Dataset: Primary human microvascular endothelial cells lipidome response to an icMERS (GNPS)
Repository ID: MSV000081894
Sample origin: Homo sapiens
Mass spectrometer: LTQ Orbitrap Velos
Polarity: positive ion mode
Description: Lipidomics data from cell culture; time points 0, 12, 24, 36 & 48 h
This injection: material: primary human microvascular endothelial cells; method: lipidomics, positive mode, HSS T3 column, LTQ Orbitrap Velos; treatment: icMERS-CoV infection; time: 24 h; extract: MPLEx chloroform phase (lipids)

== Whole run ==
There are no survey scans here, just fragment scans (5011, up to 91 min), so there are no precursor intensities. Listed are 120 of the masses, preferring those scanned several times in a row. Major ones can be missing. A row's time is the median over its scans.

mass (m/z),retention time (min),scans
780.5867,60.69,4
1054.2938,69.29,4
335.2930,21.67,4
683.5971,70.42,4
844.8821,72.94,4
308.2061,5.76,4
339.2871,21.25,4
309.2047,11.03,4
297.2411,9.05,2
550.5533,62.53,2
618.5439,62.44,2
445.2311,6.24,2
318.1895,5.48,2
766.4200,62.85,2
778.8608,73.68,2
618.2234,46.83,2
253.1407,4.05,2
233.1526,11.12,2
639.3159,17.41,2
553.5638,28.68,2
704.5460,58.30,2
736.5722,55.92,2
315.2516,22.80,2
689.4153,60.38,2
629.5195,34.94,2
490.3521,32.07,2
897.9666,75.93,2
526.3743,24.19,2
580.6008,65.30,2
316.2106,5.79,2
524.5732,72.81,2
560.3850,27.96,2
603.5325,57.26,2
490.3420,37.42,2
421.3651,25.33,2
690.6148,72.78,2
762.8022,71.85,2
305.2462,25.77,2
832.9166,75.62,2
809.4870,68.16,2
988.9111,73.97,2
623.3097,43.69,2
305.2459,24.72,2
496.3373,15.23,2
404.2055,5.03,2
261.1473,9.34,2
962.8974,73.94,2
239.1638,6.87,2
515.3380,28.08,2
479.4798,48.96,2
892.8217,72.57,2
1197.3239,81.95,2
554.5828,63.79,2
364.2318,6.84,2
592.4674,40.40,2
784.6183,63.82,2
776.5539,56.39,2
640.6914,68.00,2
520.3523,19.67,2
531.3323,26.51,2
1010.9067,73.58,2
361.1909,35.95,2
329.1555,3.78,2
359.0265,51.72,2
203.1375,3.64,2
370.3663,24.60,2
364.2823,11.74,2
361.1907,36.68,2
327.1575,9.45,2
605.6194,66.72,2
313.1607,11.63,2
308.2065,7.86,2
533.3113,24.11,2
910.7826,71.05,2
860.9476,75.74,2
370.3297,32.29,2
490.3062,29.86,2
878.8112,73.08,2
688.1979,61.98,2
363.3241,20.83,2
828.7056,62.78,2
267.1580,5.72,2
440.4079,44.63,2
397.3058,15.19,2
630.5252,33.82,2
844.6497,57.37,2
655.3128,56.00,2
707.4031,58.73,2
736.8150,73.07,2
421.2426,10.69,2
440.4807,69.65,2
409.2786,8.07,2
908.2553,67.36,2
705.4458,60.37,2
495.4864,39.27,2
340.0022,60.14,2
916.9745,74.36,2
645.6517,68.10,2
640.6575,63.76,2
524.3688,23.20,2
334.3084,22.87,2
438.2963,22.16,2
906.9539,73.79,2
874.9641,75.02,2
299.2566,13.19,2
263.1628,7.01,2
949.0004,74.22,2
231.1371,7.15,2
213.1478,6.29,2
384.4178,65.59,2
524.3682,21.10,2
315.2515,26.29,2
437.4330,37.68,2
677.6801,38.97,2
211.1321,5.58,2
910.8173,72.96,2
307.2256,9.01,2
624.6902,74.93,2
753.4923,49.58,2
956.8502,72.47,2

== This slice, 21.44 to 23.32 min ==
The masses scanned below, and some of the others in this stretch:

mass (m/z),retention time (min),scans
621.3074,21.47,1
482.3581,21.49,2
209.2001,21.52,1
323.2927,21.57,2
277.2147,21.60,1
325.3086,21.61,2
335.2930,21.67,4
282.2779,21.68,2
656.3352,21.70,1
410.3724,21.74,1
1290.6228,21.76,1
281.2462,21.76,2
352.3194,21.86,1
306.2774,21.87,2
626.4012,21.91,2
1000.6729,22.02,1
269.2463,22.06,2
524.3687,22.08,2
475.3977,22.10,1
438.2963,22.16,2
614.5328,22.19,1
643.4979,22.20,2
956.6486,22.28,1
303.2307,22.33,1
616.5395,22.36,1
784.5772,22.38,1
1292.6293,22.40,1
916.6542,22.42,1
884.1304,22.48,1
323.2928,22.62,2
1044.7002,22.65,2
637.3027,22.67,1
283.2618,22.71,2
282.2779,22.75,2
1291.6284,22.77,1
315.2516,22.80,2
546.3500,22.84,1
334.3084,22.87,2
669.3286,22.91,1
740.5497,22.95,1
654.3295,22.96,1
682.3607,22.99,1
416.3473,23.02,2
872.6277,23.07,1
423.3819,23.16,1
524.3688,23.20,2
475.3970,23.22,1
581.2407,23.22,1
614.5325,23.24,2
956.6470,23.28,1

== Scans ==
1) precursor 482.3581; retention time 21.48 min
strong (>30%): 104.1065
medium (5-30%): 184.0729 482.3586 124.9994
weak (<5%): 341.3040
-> Likely the lipid LPC O-16:0 (C24H52NO6P, [M+H]+). Confidence 0.83.
Assigned peaks: 482.3586 = C24H53NO6P+ (precursor); 184.0729 = C5H15NO4P+; 124.9994 = C2H6O4P+; 104.1065 = C5H14NO+

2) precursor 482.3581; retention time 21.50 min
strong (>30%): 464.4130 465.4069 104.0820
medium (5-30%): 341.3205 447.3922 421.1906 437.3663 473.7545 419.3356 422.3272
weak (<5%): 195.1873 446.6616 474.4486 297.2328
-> The ion is C24H53NO6P+. A better scan would help confirm this. Much of the strong signal is not assigned to this ion.

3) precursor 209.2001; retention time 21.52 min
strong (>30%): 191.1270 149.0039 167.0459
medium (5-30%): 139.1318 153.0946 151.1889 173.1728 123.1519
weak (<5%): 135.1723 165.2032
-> The ion is C13H25N2+. A better scan would help confirm this. Much of the strong signal is not assigned to this ion.

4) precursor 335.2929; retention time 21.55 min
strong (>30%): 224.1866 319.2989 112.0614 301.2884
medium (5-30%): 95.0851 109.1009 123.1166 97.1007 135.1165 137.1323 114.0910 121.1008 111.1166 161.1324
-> C22H39O2+; most likely C22H38O2 as [M+H]+. No structure assigned.

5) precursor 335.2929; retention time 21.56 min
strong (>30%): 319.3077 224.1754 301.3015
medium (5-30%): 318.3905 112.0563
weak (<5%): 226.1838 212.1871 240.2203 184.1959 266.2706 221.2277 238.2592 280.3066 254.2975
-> The ion is C22H39O2+. A better scan would help confirm this. Much of the strong signal is not assigned to this ion.

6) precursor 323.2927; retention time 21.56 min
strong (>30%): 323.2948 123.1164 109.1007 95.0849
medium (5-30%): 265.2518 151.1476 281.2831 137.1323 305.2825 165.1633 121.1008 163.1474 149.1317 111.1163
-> The ion is C21H39O2+. A better scan would help confirm this. Confidence 0.93.
Assigned peaks: 323.2948 = C21H39O2+ (precursor); 305.2825 = C21H37O+; 281.2831 = C19H37O+; 265.2518 = C18H33O+; 165.1633 = C12H21+; 163.1474 = C12H19+; 151.1476 = C11H19+; 149.1317 = C11H17+; 137.1323 = C10H17+; 123.1164 = C9H15+; 121.1008 = C9H13+; 111.1163 = C8H15+; 109.1007 = C8H13+; 95.0849 = C7H11+

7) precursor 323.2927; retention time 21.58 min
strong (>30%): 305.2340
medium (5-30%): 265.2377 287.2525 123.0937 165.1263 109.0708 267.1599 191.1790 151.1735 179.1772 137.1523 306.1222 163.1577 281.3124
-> Ion formula probably C21H39O2+. A better scan would help confirm this. Much of the strong signal is not assigned to this ion.

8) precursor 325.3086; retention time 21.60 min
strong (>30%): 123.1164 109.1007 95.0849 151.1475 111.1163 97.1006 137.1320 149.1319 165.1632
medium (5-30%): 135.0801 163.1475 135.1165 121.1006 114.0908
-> C21H41O2+; most likely C21H40O2 as [M+H]+. No structure assigned. Confidence 0.89.
Assigned peaks: 165.1632 = C12H21+; 163.1475 = C12H19+; 151.1475 = C11H19+; 149.1319 = C11H17+; 137.1320 = C10H17+; 135.1165 = C10H15+; 123.1164 = C9H15+; 121.1006 = C9H13+; 111.1163 = C8H15+; 109.1007 = C8H13+; 97.1006 = C7H13+; 95.0849 = C7H11+

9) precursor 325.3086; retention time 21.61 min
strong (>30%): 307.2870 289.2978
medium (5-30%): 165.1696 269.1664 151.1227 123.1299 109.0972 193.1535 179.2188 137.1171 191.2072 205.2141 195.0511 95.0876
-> The ion is C21H41O2+. A better scan would help confirm this. Much of the strong signal is not assigned to this ion.

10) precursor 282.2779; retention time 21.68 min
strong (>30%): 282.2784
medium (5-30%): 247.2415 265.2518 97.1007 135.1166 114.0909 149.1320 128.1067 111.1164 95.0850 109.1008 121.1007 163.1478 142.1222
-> A weak lead: FA 18:1 amide, C18H35NO, [M+H]+. Confidence 0.53.
Assigned peaks: 282.2784 = C18H36NO+ (precursor); 265.2518 = C18H33O+; 247.2415 = C18H31+; 149.1320 = C11H17+; 142.1222 = C8H16NO+; 135.1166 = C10H15+; 128.1067 = C7H14NO+; 121.1007 = C9H13+; 114.0909 = C6H12NO+; 111.1164 = C8H15+; 109.1008 = C8H13+; 97.1007 = C7H13+; 95.0850 = C7H11+

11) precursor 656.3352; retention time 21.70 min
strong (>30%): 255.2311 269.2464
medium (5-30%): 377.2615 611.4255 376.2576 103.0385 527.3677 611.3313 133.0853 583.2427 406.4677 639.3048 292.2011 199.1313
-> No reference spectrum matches. No formula scored well. Fragments with one fitting formula: 133.0853 C6H13O3+, 103.0385 C4H7O3+.

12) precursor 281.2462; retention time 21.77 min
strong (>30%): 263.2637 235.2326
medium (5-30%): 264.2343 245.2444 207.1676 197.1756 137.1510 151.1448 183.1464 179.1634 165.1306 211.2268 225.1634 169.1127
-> The ion is C18H33O2+. A better scan would help confirm this. Much of the strong signal is not assigned to this ion.

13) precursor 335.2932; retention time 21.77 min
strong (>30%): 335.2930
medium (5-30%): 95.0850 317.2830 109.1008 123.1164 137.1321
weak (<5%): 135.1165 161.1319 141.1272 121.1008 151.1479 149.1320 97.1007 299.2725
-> C22H39O2+; most likely C22H38O2 as [M+H]+. No structure assigned. Confidence 0.85. Likely class: Fatty Acyls.
Assigned peaks: 335.2930 = C22H39O2+ (precursor); 317.2830 = C22H37O+; 299.2725 = C22H35+; 161.1319 = C12H17+; 151.1479 = C11H19+; 149.1320 = C11H17+; 141.1272 = C9H17O+; 137.1321 = C10H17+; 135.1165 = C10H15+; 123.1164 = C9H15+; 121.1008 = C9H13+; 109.1008 = C8H13+; 97.1007 = C7H13+; 95.0850 = C7H11+

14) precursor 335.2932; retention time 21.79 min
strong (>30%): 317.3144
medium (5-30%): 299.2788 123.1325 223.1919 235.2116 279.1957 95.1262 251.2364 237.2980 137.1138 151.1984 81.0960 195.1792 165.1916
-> The ion is C22H39O2+. A better scan would help confirm this. Much of the strong signal is not assigned to this ion.

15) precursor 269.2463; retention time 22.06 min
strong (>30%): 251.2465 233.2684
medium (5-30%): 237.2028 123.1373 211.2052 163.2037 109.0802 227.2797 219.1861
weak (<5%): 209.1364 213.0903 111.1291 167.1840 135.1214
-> Ion formula probably C17H33O2+. Much of the strong signal is not assigned to this ion.

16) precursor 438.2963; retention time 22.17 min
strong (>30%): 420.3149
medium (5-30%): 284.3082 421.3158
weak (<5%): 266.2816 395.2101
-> The ion is C21H45NO6P+. A better scan would help confirm this. Much of the strong signal is not assigned to this ion.

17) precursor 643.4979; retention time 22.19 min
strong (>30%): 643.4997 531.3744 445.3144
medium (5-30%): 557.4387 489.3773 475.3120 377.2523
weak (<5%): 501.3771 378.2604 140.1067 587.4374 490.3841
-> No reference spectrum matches. Formula candidates: C34H67N4O7+, score 0.22. Fragments with one fitting formula: 140.1067 C8H14NO+.

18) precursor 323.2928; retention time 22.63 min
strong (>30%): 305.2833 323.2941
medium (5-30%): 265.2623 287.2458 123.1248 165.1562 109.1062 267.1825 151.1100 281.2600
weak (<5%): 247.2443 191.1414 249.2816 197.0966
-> C21H39O2+; most likely C21H38O2 as [M+H]+. No structure assigned. Confidence 0.79.
Assigned peaks: 323.2941 = C21H39O2+ (precursor); 305.2833 = C21H37O+

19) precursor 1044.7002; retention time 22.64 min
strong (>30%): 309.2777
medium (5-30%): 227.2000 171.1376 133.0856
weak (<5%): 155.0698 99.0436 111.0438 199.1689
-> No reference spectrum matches. No formula scored well. Fragments with one fitting formula: 171.1376 C10H19O2+, 133.0856 C6H13O3+.

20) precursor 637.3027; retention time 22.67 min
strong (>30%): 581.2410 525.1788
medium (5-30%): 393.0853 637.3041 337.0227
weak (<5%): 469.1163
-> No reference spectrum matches. Formula candidates: C29H49O15+, score 0.70. If right, neutral C29H48O15, [M+H]+. If C29H49O15+: peaks explained: 581.2410 C25H41O15+, 525.1788 C21H33O15+, 469.1163 C17H25O15+, 393.0853 C11H21O15+. Losses from the precursor: C4H8 to 581.2410.

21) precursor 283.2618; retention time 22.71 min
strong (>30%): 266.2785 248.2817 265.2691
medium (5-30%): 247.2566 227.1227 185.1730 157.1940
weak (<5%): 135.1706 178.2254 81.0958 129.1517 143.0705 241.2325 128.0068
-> C18H35O2+; most likely C18H34O2 as [M+H]+. No structure assigned. Much of the strong signal is not assigned to this ion.

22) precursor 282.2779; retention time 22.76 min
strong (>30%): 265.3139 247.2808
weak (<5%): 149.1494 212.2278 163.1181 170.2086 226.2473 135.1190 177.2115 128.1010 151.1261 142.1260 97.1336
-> The ion is C18H36NO+. A better scan would help confirm this. Much of the strong signal is not assigned to this ion.

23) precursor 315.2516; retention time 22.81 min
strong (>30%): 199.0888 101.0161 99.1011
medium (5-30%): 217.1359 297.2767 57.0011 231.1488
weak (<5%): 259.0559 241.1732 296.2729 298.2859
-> The ion is C18H35O4+. A better scan would help confirm this. Much of the strong signal is not assigned to this ion.

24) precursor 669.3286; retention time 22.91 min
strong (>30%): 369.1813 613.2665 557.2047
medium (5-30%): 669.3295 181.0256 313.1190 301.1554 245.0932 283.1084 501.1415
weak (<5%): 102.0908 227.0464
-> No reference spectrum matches. Formula candidates: C41H46N2NaO5+, score 0.13. Losses from the precursor: C4H8 to 613.2665.

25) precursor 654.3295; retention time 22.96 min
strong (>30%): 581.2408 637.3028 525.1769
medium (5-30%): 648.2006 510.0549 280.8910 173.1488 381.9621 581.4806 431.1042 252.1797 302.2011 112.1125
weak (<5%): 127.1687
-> Ion formula probably C33H54NO8P2+. Confidence 0.58.
Assigned peaks: 637.3028 = C33H51O8P2+; 581.2408 = C29H43O8P2+; 525.1769 = C25H35O8P2+; 252.1797 = C11H26NO5+
Structure candidates for C33H50O8P2 [M+NH4]+, most likely first: CC(C)(C)c1ccc(OP2(=O)OCC3(CO2)COP(=O)(Oc2ccc(C(C)(C)C)cc2C(C)(C)C)OC3)c(C(C)(C)C)c1 (33%); none of these (67%)

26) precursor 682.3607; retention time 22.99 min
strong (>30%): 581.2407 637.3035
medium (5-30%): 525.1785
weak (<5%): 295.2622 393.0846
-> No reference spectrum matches. Formula candidates: C31H56NO15+, score 0.83. If C31H56NO15+: assigned ions: 637.3035 C29H49O15+, 581.2407 C25H41O15+, 525.1785 C21H33O15+, 295.2622 C19H35O2+. Losses from the precursor: C2H7N to 637.3035.

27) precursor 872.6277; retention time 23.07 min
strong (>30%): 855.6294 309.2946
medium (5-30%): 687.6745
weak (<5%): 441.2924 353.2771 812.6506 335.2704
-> The ion is C44H90NO15+. A better scan would help confirm this.

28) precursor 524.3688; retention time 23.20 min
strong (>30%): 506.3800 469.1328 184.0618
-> The ion is C26H55NO7P+. A better scan would help confirm this. Much of the strong signal is not assigned to this ion.

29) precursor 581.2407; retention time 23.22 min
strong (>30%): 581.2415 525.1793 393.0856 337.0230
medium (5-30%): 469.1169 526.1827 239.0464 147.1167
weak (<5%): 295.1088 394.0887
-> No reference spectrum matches. No formula scored well. Losses from the precursor: C4H8 to 525.1793. Fragments with one fitting formula: 147.1167 C11H15+.

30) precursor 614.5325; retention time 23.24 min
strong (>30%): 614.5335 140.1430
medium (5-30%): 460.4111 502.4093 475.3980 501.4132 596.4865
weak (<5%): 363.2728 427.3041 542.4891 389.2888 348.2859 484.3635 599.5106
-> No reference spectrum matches. Formula candidates: C36H72NO6+, score 0.90. If C36H72NO6+: assigned product ions: 502.4093 C28H56NO6+, 501.4132 C29H57O6+, 475.3980 C27H55O6+, 389.2888 C21H41O6+, 363.2728 C19H39O6+.

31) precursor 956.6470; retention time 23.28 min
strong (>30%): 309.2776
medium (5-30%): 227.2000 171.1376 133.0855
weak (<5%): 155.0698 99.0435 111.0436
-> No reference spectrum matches. No formula scored well. Fragments with one fitting formula: 171.1376 C10H19O2+, 133.0855 C6H13O3+.

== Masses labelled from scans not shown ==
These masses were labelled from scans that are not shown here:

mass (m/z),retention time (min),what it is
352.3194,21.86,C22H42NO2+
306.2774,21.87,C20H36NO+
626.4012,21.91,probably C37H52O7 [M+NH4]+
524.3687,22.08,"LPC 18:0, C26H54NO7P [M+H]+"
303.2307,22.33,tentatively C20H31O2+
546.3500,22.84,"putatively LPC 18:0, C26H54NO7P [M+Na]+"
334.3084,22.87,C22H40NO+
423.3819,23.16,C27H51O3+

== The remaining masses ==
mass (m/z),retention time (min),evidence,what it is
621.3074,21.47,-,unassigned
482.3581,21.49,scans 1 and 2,"likely LPC O-16:0, C24H52NO6P [M+H]+"
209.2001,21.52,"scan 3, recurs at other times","probably C13H25N2+ (the spectrum may be mixed) (perhaps background, or a peak's tail)"
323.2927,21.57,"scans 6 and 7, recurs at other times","probably C21H39O2+ (perhaps background, or a peak's tail)"
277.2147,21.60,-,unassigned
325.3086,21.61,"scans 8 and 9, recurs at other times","probably C21H40O2 [M+H]+ (perhaps background, or a peak's tail)"
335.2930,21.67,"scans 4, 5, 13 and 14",probably C22H38O2 [M+H]+
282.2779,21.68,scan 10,"tentatively FA 18:1 amide, C18H35NO [M+H]+, usually a lab contaminant"
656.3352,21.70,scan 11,unassigned
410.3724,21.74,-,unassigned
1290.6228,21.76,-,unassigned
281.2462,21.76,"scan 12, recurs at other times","probably C18H33O2+ (the spectrum may be mixed) (perhaps background, or a peak's tail)"
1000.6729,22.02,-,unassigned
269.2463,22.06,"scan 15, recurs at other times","tentatively C17H33O2+ (the spectrum may be mixed) (perhaps background, or a peak's tail)"
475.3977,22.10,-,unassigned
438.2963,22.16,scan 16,probably C21H45NO6P+ (the spectrum may be mixed)
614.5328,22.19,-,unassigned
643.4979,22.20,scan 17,unassigned
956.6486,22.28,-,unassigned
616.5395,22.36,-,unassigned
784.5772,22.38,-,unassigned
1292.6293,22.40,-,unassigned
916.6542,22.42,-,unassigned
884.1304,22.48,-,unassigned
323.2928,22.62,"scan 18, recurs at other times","probably C21H38O2 [M+H]+ (perhaps background, or a peak's tail)"
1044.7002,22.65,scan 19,unassigned
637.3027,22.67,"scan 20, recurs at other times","unassigned (perhaps background, or a peak's tail)"
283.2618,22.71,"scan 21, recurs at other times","probably C18H34O2 [M+H]+ (the spectrum may be mixed) (perhaps background, or a peak's tail)"
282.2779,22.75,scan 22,probably C18H36NO+ (the spectrum may be mixed)
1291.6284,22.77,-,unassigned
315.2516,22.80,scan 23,probably C18H35O4+ (the spectrum may be mixed)
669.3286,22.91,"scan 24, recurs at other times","unassigned (perhaps background, or a peak's tail)"
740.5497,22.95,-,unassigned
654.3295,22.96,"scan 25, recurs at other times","tentatively C33H54NO8P2+ (perhaps background, or a peak's tail)"
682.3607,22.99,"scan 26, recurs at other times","unassigned (perhaps background, or a peak's tail)"
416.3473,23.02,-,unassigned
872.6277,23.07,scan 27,probably C44H90NO15+
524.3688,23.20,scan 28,probably C26H55NO7P+ (the spectrum may be mixed)
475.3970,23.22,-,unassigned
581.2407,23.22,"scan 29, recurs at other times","unassigned (perhaps background, or a peak's tail)"
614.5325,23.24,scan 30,unassigned
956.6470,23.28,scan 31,unassigned